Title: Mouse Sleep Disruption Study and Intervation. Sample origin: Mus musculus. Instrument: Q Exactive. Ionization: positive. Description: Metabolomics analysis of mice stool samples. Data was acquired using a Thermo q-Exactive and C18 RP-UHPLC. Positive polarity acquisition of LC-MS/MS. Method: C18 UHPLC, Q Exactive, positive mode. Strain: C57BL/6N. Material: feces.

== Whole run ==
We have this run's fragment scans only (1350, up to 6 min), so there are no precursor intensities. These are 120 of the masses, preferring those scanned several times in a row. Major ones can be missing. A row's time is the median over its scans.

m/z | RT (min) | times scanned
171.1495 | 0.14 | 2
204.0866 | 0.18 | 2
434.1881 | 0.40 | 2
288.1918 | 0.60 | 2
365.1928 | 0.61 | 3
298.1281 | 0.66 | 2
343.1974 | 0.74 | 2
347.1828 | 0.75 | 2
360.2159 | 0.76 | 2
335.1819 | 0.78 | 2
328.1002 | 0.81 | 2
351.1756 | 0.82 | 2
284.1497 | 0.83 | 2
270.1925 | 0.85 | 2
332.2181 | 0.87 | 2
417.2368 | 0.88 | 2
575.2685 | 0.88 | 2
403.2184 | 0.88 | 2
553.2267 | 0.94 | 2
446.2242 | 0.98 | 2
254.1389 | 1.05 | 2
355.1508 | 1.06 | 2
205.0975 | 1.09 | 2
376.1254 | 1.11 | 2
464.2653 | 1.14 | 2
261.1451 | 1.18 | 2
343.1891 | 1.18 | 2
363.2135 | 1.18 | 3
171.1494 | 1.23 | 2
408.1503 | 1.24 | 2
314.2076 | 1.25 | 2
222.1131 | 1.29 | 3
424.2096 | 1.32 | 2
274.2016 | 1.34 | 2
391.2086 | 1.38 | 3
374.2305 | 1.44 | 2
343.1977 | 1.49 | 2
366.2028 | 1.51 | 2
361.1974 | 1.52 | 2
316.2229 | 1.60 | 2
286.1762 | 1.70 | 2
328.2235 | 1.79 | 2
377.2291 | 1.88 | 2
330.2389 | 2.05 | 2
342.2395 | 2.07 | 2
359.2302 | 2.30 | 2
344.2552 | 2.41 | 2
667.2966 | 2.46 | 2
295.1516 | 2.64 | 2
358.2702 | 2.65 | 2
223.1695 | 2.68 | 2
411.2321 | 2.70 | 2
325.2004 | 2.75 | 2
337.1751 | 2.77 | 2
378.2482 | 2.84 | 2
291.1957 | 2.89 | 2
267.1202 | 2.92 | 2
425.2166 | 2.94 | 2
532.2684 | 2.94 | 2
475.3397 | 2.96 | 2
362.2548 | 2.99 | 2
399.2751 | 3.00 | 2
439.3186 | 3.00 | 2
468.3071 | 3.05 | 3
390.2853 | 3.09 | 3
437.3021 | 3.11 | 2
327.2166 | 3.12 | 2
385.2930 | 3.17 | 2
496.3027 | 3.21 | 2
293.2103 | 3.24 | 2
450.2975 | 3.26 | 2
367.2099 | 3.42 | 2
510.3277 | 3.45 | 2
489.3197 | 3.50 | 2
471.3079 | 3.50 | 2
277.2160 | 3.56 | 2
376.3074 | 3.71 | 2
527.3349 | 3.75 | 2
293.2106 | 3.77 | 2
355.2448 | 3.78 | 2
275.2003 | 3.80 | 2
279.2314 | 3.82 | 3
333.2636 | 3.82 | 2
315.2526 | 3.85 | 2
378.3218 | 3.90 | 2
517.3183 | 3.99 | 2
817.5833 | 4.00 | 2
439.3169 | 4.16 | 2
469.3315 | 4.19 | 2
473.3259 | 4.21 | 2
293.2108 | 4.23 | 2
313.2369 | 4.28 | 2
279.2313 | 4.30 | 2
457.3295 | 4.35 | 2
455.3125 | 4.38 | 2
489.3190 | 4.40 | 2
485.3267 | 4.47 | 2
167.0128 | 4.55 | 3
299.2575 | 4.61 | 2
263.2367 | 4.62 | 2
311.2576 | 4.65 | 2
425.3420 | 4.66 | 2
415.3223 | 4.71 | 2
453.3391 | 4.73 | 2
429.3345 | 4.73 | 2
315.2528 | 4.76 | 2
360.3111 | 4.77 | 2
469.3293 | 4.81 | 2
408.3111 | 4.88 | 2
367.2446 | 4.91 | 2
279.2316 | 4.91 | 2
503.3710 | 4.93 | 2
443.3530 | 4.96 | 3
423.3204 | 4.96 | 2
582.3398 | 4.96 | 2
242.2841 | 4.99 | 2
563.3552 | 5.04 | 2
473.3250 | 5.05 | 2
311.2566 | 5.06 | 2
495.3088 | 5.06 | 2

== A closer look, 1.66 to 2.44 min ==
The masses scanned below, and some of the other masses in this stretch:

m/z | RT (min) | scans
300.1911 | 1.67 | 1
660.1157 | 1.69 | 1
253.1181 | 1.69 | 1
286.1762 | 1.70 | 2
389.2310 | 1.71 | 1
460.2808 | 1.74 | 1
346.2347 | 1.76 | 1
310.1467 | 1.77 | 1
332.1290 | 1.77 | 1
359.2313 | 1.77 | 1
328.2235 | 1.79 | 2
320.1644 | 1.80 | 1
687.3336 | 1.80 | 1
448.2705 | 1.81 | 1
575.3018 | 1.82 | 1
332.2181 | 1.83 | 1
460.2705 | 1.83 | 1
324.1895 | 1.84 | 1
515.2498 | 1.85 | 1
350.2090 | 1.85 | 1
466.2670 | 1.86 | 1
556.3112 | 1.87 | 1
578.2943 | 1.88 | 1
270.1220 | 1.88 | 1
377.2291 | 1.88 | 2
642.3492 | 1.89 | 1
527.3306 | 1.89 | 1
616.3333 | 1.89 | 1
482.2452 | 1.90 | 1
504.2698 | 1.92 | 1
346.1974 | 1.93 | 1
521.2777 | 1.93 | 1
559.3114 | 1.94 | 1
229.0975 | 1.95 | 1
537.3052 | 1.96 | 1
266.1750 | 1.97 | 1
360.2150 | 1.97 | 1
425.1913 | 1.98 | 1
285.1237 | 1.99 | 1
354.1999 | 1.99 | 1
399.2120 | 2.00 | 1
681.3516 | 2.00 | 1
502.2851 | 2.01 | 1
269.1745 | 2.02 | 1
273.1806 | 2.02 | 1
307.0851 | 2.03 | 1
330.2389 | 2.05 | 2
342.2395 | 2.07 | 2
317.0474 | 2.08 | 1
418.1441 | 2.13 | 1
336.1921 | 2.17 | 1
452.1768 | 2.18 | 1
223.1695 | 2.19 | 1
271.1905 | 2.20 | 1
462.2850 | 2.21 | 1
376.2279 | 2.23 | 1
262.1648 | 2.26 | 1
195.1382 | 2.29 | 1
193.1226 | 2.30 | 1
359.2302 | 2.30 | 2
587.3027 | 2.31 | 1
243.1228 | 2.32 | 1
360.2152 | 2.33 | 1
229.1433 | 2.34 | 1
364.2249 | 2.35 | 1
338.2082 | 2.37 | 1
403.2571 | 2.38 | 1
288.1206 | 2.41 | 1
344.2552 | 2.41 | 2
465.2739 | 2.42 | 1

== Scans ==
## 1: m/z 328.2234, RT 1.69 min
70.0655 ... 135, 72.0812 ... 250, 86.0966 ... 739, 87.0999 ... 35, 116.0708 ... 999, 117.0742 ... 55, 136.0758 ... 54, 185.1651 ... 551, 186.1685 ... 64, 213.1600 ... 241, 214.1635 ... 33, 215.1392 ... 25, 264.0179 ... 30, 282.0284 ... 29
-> Likely formula C16H29N3O4 ([M+H]+, ion C16H30N3O4+).
Annotated peaks: 70.0655: C4H8N+; 72.0812: C4H10N+; 86.0966: C5H12N+; 116.0708: C5H10NO2+; 136.0758: C8H10NO+; 185.1651: C10H21N2O+; 213.1600: C11H21N2O2+
Structure candidates for C16H29N3O4 [M+H]+, most likely first: Ile-Val-Pro, CCC(C)C(N)C(=O)NC(C(=O)N1CCCC1C(=O)O)C(C)C (10%); Val-Ile-Pro, CCC(C)C(NC(=O)C(N)C(C)C)C(=O)N1CCCC1C(=O)O (8%); Leu-Val-Pro, CC(C)CC(N)C(=O)NC(C(=O)N1CCCC1C(=O)O)C(C)C (6%); Val-Leu-Pro, CC(C)CC(NC(=O)C(N)C(C)C)C(=O)N1CCCC1C(=O)O (4%); something else (72%)

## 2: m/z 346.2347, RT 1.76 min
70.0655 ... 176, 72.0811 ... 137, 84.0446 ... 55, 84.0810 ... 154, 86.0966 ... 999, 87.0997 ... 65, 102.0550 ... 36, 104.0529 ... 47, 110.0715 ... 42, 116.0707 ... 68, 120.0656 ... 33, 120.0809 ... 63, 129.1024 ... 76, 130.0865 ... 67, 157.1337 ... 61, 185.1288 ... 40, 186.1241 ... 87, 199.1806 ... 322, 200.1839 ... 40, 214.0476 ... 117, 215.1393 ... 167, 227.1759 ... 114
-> Tentatively Leu-Leu-Thr, CC(C)CC(N)C(=O)NC(CC(C)C)C(=O)NC(C(=O)O)C(C)O or a related isomer (C16H31N3O5, [M+H]+).
Annotated peaks: 70.0655: C4H8N+; 72.0811: C4H10N+; 84.0446: C4H6NO+; 84.0810: C5H10N+; 86.0966: C5H12N+; 110.0715: C5H8N3+; 116.0707: C5H10NO2+; 120.0809: C8H10N+; 129.1024: C6H13N2O+; 130.0865: C6H12NO2+; 157.1337: C8H17N2O+; 186.1241: C8H16N3O2+; 199.1806: C11H23N2O+; 215.1393: C10H19N2O3+; 227.1759: C12H23N2O2+

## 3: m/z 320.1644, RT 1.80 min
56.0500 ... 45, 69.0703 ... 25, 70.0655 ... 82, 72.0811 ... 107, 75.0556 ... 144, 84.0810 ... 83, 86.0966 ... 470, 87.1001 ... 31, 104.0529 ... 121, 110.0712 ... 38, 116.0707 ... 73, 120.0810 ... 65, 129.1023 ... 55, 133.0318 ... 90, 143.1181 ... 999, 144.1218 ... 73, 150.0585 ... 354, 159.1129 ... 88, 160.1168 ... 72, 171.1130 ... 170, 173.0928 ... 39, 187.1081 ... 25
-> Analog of Leu-met (CSCCC(NC(=O)C(N)CC(C)C)C(=O)O); mass difference +57.0215, +C2H3NO. (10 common, 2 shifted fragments) Ion C13H26N3O4S+, neutral C13H25N3O4S. The link is tentative.
Annotated peaks: 56.0500: C3H6N+; 69.0703: C5H9+; 70.0655: C4H8N+; 72.0811: C4H10N+; 84.0810: C5H10N+; 86.0966: C5H12N+; 104.0529: C4H10NS+; 110.0712: C5H8N3+; 116.0707: C5H10NO2+; 120.0810: C8H10N+; 129.1023: C6H13N2O+; 133.0318: C5H9O2S+; 143.1181: C7H15N2O+; 150.0585: C5H12NO2S+; 173.0928: C7H13N2O3+

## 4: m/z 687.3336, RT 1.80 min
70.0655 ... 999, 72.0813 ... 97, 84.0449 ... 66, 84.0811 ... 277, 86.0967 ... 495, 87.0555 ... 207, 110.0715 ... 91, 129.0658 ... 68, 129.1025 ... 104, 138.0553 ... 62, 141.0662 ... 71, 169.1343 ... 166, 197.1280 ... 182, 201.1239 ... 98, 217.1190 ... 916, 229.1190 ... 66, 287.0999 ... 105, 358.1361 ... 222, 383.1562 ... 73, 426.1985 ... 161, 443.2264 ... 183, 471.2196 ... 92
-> Likely formula C28H46N8O12 ([M+H]+, ion C28H47N8O12+). Likely class: Polypeptides.
Annotated peaks: 70.0655: C4H8N+; 72.0813: C4H10N+; 84.0449: C4H6NO+; 84.0811: C5H10N+; 86.0967: C5H12N+; 87.0555: C3H7N2O+; 110.0715: C5H8N3+; 129.0658: C5H9N2O2+; 129.1025: C6H13N2O+; 138.0553: C7H8NO2+; 141.0662: C6H9N2O2+; 169.1343: C9H17N2O+; 197.1280: C10H17N2O2+; 201.1239: C9H17N2O3+

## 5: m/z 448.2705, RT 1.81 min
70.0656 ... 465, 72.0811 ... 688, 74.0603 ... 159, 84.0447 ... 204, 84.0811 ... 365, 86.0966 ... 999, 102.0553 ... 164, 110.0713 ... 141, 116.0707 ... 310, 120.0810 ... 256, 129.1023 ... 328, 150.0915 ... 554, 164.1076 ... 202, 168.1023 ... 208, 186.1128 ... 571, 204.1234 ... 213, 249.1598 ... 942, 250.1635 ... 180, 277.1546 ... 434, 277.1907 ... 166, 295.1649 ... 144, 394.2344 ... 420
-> Small ions: 164.1076 C10H14NO+, 120.0810 C8H10N+, 116.0707 C5H10NO2+, 102.0553 C4H8NO2+, 86.0966 C5H12N+, 84.0811 C5H10N+, 84.0447 C4H6NO+, 74.0603 C3H8NO+, 72.0811 C4H10N+, 70.0656 C4H8N+. Often a marker: 120.0810 (phenylalanine immonium), 86.0966 (leucine or isoleucine immonium), 84.0811 (lysine or pipecolate immonium); isomers are possible.

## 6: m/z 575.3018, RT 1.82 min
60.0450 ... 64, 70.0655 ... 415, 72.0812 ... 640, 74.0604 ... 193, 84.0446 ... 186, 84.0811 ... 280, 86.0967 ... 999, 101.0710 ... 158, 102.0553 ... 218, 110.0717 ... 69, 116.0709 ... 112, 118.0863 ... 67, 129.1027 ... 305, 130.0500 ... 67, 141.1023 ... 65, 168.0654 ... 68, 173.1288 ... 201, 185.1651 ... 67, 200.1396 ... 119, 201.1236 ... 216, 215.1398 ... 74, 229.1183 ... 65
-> Likely formula C24H42N6O10 ([M+H]+, ion C24H43N6O10+). This scan alone may not settle the call.
Annotated peaks: 60.0450: C2H6NO+; 70.0655: C4H8N+; 72.0812: C4H10N+; 74.0604: C3H8NO+; 84.0446: C4H6NO+; 84.0811: C5H10N+; 86.0967: C5H12N+; 101.0710: C4H9N2O+; 102.0553: C4H8NO2+; 110.0717: C5H8N3+; 116.0709: C5H10NO2+; 118.0863: C5H12NO2+; 129.1027: C6H13N2O+; 130.0500: C5H8NO3+; 141.1023: C7H13N2O+; 168.0654: C8H10NO3+; 173.1288: C8H17N2O2+; 185.1651: C10H21N2O+; 200.1396: C9H18N3O2+; 201.1236: C9H17N2O3+; 215.1398: C10H19N2O3+; 229.1183: C10H17N2O4+

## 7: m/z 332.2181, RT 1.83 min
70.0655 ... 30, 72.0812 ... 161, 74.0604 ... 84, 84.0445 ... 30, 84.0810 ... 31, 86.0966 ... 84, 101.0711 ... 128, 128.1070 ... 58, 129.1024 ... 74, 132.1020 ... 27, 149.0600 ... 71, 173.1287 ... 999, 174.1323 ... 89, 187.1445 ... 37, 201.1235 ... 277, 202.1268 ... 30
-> Likely formula C15H29N3O5 ([M+H]+, ion C15H30N3O5+).
Annotated peaks: 72.0812: C4H10N+; 74.0604: C3H8NO+; 86.0966: C5H12N+; 101.0711: C4H9N2O+; 128.1070: C7H14NO+; 129.1024: C6H13N2O+; 149.0600: C9H9O2+; 173.1287: C8H17N2O2+; 201.1235: C9H17N2O3+
Structure candidates for C15H29N3O5 [M+H]+, most likely first: Thr-Val-Leu, CC(C)CC(NC(=O)C(NC(=O)C(N)C(C)O)C(C)C)C(=O)O (20%); Thr-Val-Ile, CCC(C)C(NC(=O)C(NC(=O)C(N)C(C)O)C(C)C)C(=O)O (14%); something else (66%)

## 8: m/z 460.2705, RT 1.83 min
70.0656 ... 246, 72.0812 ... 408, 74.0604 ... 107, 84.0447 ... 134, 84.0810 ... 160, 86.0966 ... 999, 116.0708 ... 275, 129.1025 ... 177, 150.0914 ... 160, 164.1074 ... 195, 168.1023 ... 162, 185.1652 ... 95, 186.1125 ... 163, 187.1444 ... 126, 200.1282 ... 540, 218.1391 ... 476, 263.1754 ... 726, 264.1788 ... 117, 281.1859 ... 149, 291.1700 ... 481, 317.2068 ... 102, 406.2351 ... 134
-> Small ions: 116.0708 C5H10NO2+, 86.0966 C5H12N+, 84.0810 C5H10N+, 84.0447 C4H6NO+, 74.0604 C3H8NO+, 72.0812 C4H10N+, 70.0656 C4H8N+. Often a marker: 86.0966 (leucine or isoleucine immonium), 84.0810 (lysine or pipecolate immonium), 70.0656 (proline immonium); isomers are possible.

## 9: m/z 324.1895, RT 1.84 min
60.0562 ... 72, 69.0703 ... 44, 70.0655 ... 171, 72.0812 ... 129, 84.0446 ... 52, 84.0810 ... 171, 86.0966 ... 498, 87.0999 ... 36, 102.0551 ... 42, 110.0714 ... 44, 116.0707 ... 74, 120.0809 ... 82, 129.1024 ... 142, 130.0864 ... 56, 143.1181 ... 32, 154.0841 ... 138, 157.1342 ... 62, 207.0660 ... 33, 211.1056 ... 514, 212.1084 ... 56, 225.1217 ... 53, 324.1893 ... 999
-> Likely formula C14H27N3O4 ([M+Na]+, ion C14H27N3NaO4+).
Annotated peaks: 69.0703: C5H9+; 70.0655: C4H8N+; 72.0812: C4H10N+; 84.0446: C4H6NO+; 84.0810: C5H10N+; 86.0966: C5H12N+; 102.0551: C4H8NO2+; 110.0714: C5H8N3+; 116.0707: C5H10NO2+; 120.0809: C8H10N+; 129.1024: C6H13N2O+; 130.0864: C6H12NO2+; 143.1181: C7H15N2O+; 154.0841: C6H13NNaO2+; 157.1342: C8H17N2O+; 211.1056: C8H16N2NaO3+; 225.1217: C9H18N2NaO3+ (loss of C5H9NO); 324.1893: precursor

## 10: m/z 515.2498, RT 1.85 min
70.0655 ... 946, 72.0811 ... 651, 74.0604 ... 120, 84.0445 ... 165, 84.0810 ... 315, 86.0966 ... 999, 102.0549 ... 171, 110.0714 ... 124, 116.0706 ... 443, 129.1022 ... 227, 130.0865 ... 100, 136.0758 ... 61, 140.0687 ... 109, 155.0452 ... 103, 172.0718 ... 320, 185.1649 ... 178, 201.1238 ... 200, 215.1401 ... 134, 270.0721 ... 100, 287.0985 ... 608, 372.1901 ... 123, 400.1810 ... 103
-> Likely formula C21H34N6O9 ([M+H]+, ion C21H35N6O9+).
Annotated peaks: 70.0655: C4H8N+; 72.0811: C4H10N+; 74.0604: C3H8NO+; 84.0445: C4H6NO+; 84.0810: C5H10N+; 86.0966: C5H12N+; 102.0549: C4H8NO2+; 110.0714: C5H8N3+; 116.0706: C5H10NO2+; 129.1022: C6H13N2O+; 130.0865: C6H12NO2+; 136.0758: C8H10NO+; 140.0687: C5H8N4O+•; 155.0452: C6H7N2O3+; 172.0718: C6H10N3O3+; 185.1649: C10H21N2O+; 201.1238: C9H17N2O3+; 215.1401: C10H19N2O3+; 270.0721: C10H12N3O6+; 287.0985: C10H15N4O6+; 400.1810: C16H26N5O7+

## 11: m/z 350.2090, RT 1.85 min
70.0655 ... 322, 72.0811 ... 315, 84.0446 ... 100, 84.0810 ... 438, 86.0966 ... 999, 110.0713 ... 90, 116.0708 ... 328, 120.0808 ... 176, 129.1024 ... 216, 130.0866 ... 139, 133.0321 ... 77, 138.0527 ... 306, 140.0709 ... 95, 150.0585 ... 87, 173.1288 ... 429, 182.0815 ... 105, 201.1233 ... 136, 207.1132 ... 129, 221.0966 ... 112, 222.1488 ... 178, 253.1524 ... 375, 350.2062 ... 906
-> Likely formula C18H27N3O4 ([M+H]+, ion C18H28N3O4+). This scan alone may not settle the call.
Annotated peaks: 70.0655: C4H8N+; 72.0811: C4H10N+; 84.0446: C4H6NO+; 84.0810: C5H10N+; 86.0966: C5H12N+; 110.0713: C5H8N3+; 116.0708: C5H10NO2+; 120.0808: C8H10N+; 129.1024: C6H13N2O+; 130.0866: C6H12NO2+; 140.0709: C7H10NO2+; 173.1288: C8H17N2O2+; 182.0815: C9H12NO3+; 201.1233: C9H17N2O3+; 207.1132: C11H15N2O2+; 221.0966: C16H13O+; 222.1488: C13H20NO2+; 350.2062: precursor
Structure candidates for C18H27N3O4 [M+H]+, most likely first: Phe-Ile-Ala, CCC(C)C(NC(=O)C(N)Cc1ccccc1)C(=O)NC(C)C(=O)O (5%); Leu-Phe-Ala, CC(C)CC(N)C(=O)NC(Cc1ccccc1)C(=O)NC(C)C(=O)O (5%); Ile-Phe-Ala, CCC(C)C(N)C(=O)NC(Cc1ccccc1)C(=O)NC(C)C(=O)O (3%); something else (87%)

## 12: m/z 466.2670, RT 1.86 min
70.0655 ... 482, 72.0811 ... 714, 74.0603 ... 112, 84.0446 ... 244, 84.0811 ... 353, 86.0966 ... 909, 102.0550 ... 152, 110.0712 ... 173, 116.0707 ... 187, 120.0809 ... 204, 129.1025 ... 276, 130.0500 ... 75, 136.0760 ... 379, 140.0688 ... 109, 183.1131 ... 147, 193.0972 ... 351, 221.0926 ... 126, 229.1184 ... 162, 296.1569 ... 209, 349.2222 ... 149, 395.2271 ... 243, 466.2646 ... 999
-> Best ion formula, uncertain: C22H36N5O6+. This ion alone may not settle the call.
Annotated peaks: 70.0655: C4H8N+; 72.0811: C4H10N+; 74.0603: C3H8NO+; 84.0446: C4H6NO+; 84.0811: C5H10N+; 86.0966: C5H12N+; 102.0550: C4H8NO2+; 110.0712: C5H8N3+; 116.0707: C5H10NO2+; 120.0809: C8H10N+; 129.1025: C6H13N2O+; 130.0500: C5H8NO3+; 136.0760: C8H10NO+; 140.0688: C5H8N4O+•; 183.1131: C9H15N2O2+; 193.0972: C10H13N2O2+; 221.0926: C11H13N2O3+; 229.1184: C10H17N2O4+; 296.1569: C9H22N5O6+; 349.2222: C18H29N4O3+; 395.2271: C19H31N4O5+ (loss of C3H5NO); 466.2646: precursor

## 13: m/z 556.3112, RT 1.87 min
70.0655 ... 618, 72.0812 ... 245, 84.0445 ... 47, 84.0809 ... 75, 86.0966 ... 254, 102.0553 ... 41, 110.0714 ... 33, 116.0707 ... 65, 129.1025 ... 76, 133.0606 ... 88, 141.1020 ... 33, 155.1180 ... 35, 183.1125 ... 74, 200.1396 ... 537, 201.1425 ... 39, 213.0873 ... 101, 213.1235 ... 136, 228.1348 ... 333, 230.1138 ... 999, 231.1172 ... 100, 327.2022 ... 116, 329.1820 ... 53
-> Likely formula C24H41N7O8 ([M+H]+, ion C24H42N7O8+).
Annotated peaks: 70.0655: C4H8N+; 72.0812: C4H10N+; 84.0445: C4H6NO+; 84.0809: C5H10N+; 86.0966: C5H12N+; 102.0553: C4H8NO2+; 116.0707: C5H10NO2+; 129.1025: C6H13N2O+; 133.0606: C4H9N2O3+; 183.1125: C9H15N2O2+; 200.1396: C9H18N3O2+; 213.1235: C10H17N2O3+; 228.1348: C10H18N3O3+; 329.1820: C14H25N4O5+
Structure candidates for C24H41N7O8 [M+H]+, most likely first: CCC(C)C(NC(=O)C(N)CC(N)=O)C(=O)NC(C(=O)N1CCCC1C(=O)NC(CC(N)=O)C(=O)O)C(C)C (in silico) (12%); CC(C)CC(NC(=O)C(N)CC(N)=O)C(=O)NC(C(=O)N1CCCC1C(=O)NC(CC(N)=O)C(=O)O)C(C)C (in silico) (3%); something else (85%)

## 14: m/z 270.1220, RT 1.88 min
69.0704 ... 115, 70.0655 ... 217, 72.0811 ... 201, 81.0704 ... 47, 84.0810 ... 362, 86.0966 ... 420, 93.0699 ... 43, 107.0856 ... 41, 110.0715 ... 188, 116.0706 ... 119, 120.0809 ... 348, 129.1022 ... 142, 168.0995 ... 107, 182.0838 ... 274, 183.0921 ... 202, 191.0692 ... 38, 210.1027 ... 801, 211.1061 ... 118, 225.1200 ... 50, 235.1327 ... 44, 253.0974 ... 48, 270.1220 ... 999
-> Ranked ion formulas (unconfirmed): C15H16N3O2+, score 0.41. Neutral losses: C2H8NO4P to 129.1022. Small ions: 120.0809 C8H10N+, 116.0706 C5H10NO2+, 107.0856 C8H11+, 93.0699 C7H9+, 86.0966 C5H12N+, 84.0810 C5H10N+, 81.0704 C6H9+, 72.0811 C4H10N+, 70.0655 C4H8N+, 69.0704 C5H9+. Often a marker: 120.0809 (phenylalanine immonium), 86.0966 (leucine or isoleucine immonium), 84.0810 (lysine or pipecolate immonium); isomers are possible.

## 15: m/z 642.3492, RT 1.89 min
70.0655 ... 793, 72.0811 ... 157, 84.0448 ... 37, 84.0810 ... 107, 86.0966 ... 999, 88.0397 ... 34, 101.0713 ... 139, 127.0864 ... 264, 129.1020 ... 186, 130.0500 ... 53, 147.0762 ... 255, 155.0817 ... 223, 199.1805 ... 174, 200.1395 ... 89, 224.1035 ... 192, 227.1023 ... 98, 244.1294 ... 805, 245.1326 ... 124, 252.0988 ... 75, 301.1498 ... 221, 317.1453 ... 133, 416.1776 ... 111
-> Likely formula C28H47N7O10 ([M+H]+, ion C28H48N7O10+).
Annotated peaks: 70.0655: C4H8N+; 72.0811: C4H10N+; 84.0810: C5H10N+; 86.0966: C5H12N+; 101.0713: C4H9N2O+; 127.0864: C6H11N2O+; 129.1020: C6H13N2O+; 130.0500: C5H8NO3+; 147.0762: C5H11N2O3+; 155.0817: C7H11N2O2+; 199.1805: C11H23N2O+; 200.1395: C9H18N3O2+; 224.1035: C10H14N3O3+; 227.1023: C10H15N2O4+; 416.1776: C16H26N5O8+

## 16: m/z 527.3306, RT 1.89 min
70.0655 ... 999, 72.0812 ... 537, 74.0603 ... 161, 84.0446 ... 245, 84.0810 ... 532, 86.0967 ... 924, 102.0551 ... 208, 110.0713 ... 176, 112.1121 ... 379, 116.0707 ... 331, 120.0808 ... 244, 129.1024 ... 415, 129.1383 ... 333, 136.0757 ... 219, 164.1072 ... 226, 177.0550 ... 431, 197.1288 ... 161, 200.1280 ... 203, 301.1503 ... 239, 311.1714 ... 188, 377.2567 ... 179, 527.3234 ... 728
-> Ranked ion formulas (unconfirmed): C31H47N2O3S+, score 0.08. Small ions: 129.1383 C7H17N2+, 120.0808 C8H10N+, 116.0707 C5H10NO2+, 112.1121 C7H14N+, 102.0551 C4H8NO2+, 86.0967 C5H12N+, 84.0810 C5H10N+, 84.0446 C4H6NO+, 74.0603 C3H8NO+, 72.0812 C4H10N+, 70.0655 C4H8N+. Often a marker: 120.0808 (phenylalanine immonium), 86.0967 (leucine or isoleucine immonium), 84.0810 (lysine or pipecolate immonium); isomers are possible.

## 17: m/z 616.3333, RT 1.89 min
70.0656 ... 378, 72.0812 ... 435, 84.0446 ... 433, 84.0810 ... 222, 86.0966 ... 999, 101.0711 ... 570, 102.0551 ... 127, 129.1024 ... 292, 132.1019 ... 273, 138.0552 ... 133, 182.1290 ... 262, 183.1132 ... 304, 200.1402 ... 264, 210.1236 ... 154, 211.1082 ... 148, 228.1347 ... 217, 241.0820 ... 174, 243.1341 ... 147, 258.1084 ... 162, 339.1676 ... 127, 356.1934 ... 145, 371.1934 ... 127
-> Likely formula C26H45N7O10 ([M+H]+, ion C26H46N7O10+).
Annotated peaks: 70.0656: C4H8N+; 72.0812: C4H10N+; 84.0446: C4H6NO+; 84.0810: C5H10N+; 86.0966: C5H12N+; 101.0711: C4H9N2O+; 102.0551: C4H8NO2+; 129.1024: C6H13N2O+; 132.1019: C6H14NO2+; 138.0552: C7H8NO2+; 182.1290: C9H16N3O+; 183.1132: C9H15N2O2+; 200.1402: C9H18N3O2+; 210.1236: C10H16N3O2+; 211.1082: C10H15N2O3+; 228.1347: C10H18N3O3+

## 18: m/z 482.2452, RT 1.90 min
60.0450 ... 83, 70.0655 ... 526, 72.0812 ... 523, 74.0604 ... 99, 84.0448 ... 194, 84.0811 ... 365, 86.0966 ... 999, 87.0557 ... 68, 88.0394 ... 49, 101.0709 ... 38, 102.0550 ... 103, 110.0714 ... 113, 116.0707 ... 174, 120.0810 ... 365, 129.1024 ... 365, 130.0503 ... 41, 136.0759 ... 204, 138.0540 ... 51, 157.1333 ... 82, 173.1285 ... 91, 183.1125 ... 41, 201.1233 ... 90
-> Small ions: 120.0810 C8H10N+, 116.0707 C5H10NO2+, 102.0550 C4H8NO2+, 87.0557 C3H7N2O+, 86.0966 C5H12N+, 84.0811 C5H10N+, 84.0448 C4H6NO+, 74.0604 C3H8NO+, 72.0812 C4H10N+, 70.0655 C4H8N+, 60.0450 C2H6NO+. Often a marker: 120.0810 (phenylalanine immonium), 86.0966 (leucine or isoleucine immonium), 84.0811 (lysine or pipecolate immonium); isomers are possible.

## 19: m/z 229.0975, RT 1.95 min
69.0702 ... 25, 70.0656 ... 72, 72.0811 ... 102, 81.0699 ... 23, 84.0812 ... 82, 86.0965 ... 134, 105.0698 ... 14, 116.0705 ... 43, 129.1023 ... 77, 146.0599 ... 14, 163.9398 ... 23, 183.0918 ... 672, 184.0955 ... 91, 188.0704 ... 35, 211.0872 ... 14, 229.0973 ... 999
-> Best ion formula, uncertain: C13H13N2O2+.
Annotated peaks: 70.0656: C4H8N+; 183.0918: C12H11N2+ (loss of CH2O2); 188.0704: C11H10NO2+ (loss of C2H3N); 229.0973: precursor
Structure candidates for C13H12N2O2 [M+H]+, most likely first: CC1=NC(C(=O)O)Cc2c1[nH]c1ccccc21 (32%); something else (68%)

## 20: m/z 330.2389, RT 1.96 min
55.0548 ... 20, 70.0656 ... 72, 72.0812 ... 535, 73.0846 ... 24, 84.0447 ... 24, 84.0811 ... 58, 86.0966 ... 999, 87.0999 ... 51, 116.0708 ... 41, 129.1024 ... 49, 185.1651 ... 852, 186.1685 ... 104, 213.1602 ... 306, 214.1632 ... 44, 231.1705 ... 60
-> Likely formula C16H31N3O4 ([M+H]+, ion C16H32N3O4+).
Annotated peaks: 70.0656: C4H8N+; 72.0812: C4H10N+; 84.0811: C5H10N+; 86.0966: C5H12N+; 116.0708: C5H10NO2+; 129.1024: C6H13N2O+; 185.1651: C10H21N2O+; 213.1602: C11H21N2O2+; 231.1705: C11H23N2O3+ (loss of C5H9NO)
Structure candidates for C16H31N3O4 [M+H]+, most likely first: Leu-Val-Val, CC(C)CC(N)C(=O)NC(C(=O)NC(C(=O)O)C(C)C)C(C)C (11%); Ile-Val-Val, CCC(C)C(N)C(=O)NC(C(=O)NC(C(=O)O)C(C)C)C(C)C (5%); Val-Ile-Val, CCC(C)C(NC(=O)C(N)C(C)C)C(=O)NC(C(=O)O)C(C)C (5%); Val-Leu-Val, CC(C)CC(NC(=O)C(N)C(C)C)C(=O)NC(C(=O)O)C(C)C (3%); something else (76%)

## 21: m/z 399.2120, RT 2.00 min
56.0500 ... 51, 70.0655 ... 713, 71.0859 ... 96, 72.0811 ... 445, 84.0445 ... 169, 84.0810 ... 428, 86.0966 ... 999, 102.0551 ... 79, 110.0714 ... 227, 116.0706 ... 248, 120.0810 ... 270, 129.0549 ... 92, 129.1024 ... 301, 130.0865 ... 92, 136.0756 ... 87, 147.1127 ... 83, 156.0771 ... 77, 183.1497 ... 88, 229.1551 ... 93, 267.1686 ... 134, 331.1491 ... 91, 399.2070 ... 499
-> Best ion formula, uncertain: C17H32N2NaO7+. This ion alone may not settle the call.
Annotated peaks: 56.0500: C3H6N+; 70.0655: C4H8N+; 71.0859: C5H11+; 72.0811: C4H10N+; 84.0445: C4H6NO+; 84.0810: C5H10N+; 86.0966: C5H12N+; 102.0551: C4H8NO2+; 116.0706: C5H10NO2+; 120.0810: C8H10N+; 129.0549: C6H9O3+; 129.1024: C6H13N2O+; 130.0865: C6H12NO2+; 136.0756: C8H10NO+; 147.1127: C6H15N2O2+; 183.1497: C10H19N2O+; 267.1686: C12H24N2NaO3+; 331.1491: C12H24N2NaO7+ (loss of C5H8); 399.2070: precursor

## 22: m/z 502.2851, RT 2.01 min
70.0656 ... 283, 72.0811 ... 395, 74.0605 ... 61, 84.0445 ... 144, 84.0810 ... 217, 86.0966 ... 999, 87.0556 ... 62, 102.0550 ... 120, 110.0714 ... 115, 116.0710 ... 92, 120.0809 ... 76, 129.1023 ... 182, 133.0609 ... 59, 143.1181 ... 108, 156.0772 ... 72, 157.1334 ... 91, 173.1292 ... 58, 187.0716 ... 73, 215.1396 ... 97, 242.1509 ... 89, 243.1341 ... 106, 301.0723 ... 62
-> Best ion formula, uncertain: C22H40N5O8+.
Annotated peaks: 70.0656: C4H8N+; 72.0811: C4H10N+; 74.0605: C3H8NO+; 84.0445: C4H6NO+; 84.0810: C5H10N+; 86.0966: C5H12N+; 87.0556: C3H7N2O+; 102.0550: C4H8NO2+; 110.0714: C5H8N3+; 116.0710: C5H10NO2+; 120.0809: C8H10N+; 129.1023: C6H13N2O+; 133.0609: C4H9N2O3+; 143.1181: C7H15N2O+; 156.0772: C6H10N3O2+; 157.1334: C8H17N2O+; 173.1292: C8H17N2O2+; 187.0716: C7H11N2O4+; 215.1396: C10H19N2O3+; 242.1509: C11H20N3O3+; 243.1341: C11H19N2O4+

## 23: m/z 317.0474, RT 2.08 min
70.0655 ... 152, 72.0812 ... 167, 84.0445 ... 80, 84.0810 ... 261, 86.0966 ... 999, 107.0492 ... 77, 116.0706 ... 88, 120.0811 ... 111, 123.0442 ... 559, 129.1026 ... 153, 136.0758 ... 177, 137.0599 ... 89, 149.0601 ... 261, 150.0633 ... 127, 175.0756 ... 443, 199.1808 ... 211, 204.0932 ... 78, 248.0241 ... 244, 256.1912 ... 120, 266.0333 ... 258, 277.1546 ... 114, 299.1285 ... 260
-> Small ions: 116.0706 C5H10NO2+, 86.0966 C5H12N+, 84.0810 C5H10N+, 84.0445 C4H6NO+, 72.0812 C4H10N+, 70.0655 C4H8N+. Often a marker: 86.0966 (leucine or isoleucine immonium), 84.0810 (lysine or pipecolate immonium), 70.0655 (proline immonium); isomers are possible.

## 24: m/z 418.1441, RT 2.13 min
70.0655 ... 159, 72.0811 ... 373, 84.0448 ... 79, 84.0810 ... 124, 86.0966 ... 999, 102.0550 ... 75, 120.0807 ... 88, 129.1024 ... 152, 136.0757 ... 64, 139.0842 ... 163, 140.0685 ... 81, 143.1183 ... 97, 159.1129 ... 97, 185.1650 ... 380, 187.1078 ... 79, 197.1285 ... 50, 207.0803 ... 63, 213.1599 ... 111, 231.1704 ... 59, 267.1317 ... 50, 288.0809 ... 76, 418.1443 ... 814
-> Ranked ion formulas (unconfirmed): C16H24N3O10+, score 0.10. Small ions: 120.0807 C8H10N+, 102.0550 C4H8NO2+, 86.0966 C5H12N+, 84.0810 C5H10N+, 84.0448 C4H6NO+, 72.0811 C4H10N+, 70.0655 C4H8N+. Often a marker: 86.0966 (leucine or isoleucine immonium), 70.0655 (proline immonium); isomers are possible.

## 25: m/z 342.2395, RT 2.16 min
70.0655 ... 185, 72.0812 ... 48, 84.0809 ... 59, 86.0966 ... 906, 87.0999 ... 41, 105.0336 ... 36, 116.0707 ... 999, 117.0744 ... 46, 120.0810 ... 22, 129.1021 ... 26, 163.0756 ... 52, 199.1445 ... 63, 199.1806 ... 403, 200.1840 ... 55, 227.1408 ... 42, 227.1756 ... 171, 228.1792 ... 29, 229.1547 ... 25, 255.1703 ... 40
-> Tentatively Ile-Ile-Pro, CCC(C)C(N)C(=O)NC(C(=O)N1CCCC1C(=O)O)C(C)CC or a related isomer (C17H31N3O4, [M+H]+). Likely class: Carboxylic acids and derivatives.
Annotated peaks: 70.0655: C4H8N+; 72.0812: C4H10N+; 84.0809: C5H10N+; 86.0966: C5H12N+; 116.0707: C5H10NO2+; 163.0756: C10H11O2+; 199.1445: C10H19N2O2+; 199.1806: C11H23N2O+; 227.1408: C11H19N2O3+; 227.1756: C12H23N2O2+
Structure candidates for C17H31N3O4 [M+H]+, most likely first: Ile-Ile-Pro, CCC(C)C(N)C(=O)NC(C(=O)N1CCCC1C(=O)O)C(C)CC (25%); Ile-Leu-Pro, CCC(C)C(N)C(=O)NC(CC(C)C)C(=O)N1CCCC1C(=O)O (8%); Leu-Ile-Pro, CCC(C)C(NC(=O)C(N)CC(C)C)C(=O)N1CCCC1C(=O)O (5%); Leu-Leu-Pro, CC(C)CC(N)C(=O)NC(CC(C)C)C(=O)N1CCCC1C(=O)O (5%); something else (57%)

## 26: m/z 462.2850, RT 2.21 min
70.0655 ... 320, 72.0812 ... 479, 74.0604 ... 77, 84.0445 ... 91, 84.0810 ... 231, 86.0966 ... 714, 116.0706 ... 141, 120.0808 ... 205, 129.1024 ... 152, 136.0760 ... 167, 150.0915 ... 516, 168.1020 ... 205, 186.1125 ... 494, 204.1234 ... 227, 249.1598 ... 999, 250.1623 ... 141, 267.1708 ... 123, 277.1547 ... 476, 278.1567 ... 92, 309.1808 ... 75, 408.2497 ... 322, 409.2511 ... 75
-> Small ions: 120.0808 C8H10N+, 116.0706 C5H10NO2+, 86.0966 C5H12N+, 84.0810 C5H10N+, 84.0445 C4H6NO+, 74.0604 C3H8NO+, 72.0812 C4H10N+, 70.0655 C4H8N+. Often a marker: 120.0808 (phenylalanine immonium), 86.0966 (leucine or isoleucine immonium), 84.0810 (lysine or pipecolate immonium); isomers are possible.

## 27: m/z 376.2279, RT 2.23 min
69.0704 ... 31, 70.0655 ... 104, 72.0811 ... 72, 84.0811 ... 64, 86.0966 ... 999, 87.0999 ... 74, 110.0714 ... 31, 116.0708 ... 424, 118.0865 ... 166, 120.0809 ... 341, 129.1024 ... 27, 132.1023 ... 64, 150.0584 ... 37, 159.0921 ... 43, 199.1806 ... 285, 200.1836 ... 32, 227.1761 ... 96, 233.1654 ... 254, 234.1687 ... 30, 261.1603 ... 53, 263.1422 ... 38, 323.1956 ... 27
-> Small ions: 120.0809 C8H10N+, 118.0865 C5H12NO2+, 116.0708 C5H10NO2+, 86.0966 C5H12N+, 84.0811 C5H10N+, 72.0811 C4H10N+, 70.0655 C4H8N+. Often a marker: 120.0809 (phenylalanine immonium), 86.0966 (leucine or isoleucine immonium); isomers are possible.

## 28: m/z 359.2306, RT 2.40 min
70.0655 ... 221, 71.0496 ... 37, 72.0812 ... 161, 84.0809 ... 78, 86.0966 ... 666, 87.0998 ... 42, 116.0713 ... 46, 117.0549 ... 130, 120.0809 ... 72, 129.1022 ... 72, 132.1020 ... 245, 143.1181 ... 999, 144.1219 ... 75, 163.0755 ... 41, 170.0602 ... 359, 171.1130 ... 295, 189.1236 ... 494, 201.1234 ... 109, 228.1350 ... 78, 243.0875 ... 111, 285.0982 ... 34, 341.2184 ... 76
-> Likely formula C16H30N4O5 ([M+H]+, ion C16H31N4O5+). This scan alone may not settle the call.
Annotated peaks: 70.0655: C4H8N+; 72.0812: C4H10N+; 84.0809: C5H10N+; 86.0966: C5H12N+; 116.0713: C5H10NO2+; 117.0549: C5H9O3+; 120.0809: C8H10N+; 129.1022: C6H13N2O+; 132.1020: C6H14NO2+; 143.1181: C7H15N2O+; 163.0755: C10H11O2+; 170.0602: C11H8NO+; 171.1130: C8H15N2O2+; 189.1236: C8H17N2O3+; 201.1234: C9H17N2O3+; 228.1350: C10H18N3O3+; 341.2184: C16H29N4O4+ (loss of H2O)

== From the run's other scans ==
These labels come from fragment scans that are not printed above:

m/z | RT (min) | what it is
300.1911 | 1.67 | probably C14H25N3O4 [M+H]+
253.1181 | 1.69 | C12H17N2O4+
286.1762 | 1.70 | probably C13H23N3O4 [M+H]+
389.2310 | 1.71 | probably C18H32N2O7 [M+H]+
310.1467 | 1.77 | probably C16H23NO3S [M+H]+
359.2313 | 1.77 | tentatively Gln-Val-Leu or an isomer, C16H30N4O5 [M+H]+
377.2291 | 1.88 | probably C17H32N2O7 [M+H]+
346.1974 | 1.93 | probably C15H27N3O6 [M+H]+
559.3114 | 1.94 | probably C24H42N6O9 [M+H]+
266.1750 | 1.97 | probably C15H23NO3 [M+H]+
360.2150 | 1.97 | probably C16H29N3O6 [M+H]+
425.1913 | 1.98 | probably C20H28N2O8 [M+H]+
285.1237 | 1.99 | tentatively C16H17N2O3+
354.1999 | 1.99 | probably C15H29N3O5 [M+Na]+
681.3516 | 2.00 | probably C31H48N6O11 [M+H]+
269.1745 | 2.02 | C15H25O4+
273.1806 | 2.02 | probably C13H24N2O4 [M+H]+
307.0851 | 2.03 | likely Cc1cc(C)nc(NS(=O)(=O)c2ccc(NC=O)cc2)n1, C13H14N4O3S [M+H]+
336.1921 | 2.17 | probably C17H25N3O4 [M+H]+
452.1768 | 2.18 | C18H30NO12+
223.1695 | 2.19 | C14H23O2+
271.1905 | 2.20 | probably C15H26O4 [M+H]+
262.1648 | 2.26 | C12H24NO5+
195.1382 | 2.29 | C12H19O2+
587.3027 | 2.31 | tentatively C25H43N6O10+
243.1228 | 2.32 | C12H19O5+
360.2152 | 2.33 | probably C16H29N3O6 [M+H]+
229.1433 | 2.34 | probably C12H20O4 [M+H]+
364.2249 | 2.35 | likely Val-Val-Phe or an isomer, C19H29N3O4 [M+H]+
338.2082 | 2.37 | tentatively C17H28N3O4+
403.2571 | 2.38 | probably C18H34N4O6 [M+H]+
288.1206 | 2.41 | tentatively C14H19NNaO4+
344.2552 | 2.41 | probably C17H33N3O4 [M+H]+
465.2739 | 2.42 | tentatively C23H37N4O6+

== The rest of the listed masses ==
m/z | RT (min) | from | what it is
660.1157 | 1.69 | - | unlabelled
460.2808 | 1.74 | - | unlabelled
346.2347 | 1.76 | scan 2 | tentatively Leu-Leu-Thr or an isomer, C16H31N3O5 [M+H]+
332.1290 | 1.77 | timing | probably [M+Na]+ of the molecule that gives 310.1467 (C16H23NO3S)
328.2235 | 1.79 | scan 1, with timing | probably [M+H-H2O]+ of the molecule that gives 346.2347 (tentatively Leu-Leu-Thr or an isomer)
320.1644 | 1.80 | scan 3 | C13H26N3O4S+
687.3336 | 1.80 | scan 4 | probably C28H46N8O12 [M+H]+
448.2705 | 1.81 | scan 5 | unlabelled
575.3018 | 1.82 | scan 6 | probably C24H42N6O10 [M+H]+
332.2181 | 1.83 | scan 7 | probably C15H29N3O5 [M+H]+
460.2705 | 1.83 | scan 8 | unlabelled
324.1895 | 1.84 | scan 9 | probably C14H27N3O4 [M+Na]+
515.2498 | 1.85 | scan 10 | probably C21H34N6O9 [M+H]+
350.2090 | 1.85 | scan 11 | probably C18H27N3O4 [M+H]+
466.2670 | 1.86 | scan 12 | tentatively C22H36N5O6+
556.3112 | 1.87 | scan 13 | probably C24H41N7O8 [M+H]+
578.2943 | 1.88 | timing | probably [M+Na]+ of the molecule that gives 556.3112 (C24H41N7O8)
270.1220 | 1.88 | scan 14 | unlabelled
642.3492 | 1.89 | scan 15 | probably C28H47N7O10 [M+H]+
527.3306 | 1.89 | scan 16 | unlabelled
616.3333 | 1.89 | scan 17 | probably C26H45N7O10 [M+H]+
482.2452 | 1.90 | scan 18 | unlabelled
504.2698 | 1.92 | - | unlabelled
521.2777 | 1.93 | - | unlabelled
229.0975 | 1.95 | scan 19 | tentatively C13H13N2O2+
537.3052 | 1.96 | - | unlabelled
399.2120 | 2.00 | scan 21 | tentatively C17H32N2NaO7+
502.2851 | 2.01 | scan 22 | tentatively C22H40N5O8+
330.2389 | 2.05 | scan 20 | probably C16H31N3O4 [M+H]+
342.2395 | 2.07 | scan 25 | tentatively Ile-Ile-Pro or an isomer, C17H31N3O4 [M+H]+
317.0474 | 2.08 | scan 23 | unlabelled
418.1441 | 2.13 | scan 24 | unlabelled
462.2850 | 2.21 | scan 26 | unlabelled
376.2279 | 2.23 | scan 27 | unlabelled
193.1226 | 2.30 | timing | probably [M+H-2H2O]+ of the molecule that gives 229.1433 (C12H20O4)
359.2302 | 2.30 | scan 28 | probably C16H30N4O5 [M+H]+

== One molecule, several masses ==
- At 1.76 min, 2 masses probably come from one molecule, tentatively Leu-Leu-Thr or an isomer (C16H31N3O5): 346.2347 [M+H]+ and 328.2235 [M+H-H2O]+.
- At 1.77 min, 2 masses probably come from one molecule, C16H23NO3S: 310.1467 [M+H]+ and 332.1290 [M+Na]+.
- At 1.87 min, 2 masses probably come from one molecule, C24H41N7O8: 556.3112 [M+H]+ and 578.2943 [M+Na]+.
- At 2.34 min, 2 masses probably come from one molecule, C12H20O4: 229.1433 [M+H]+ and 193.1226 [M+H-2H2O]+.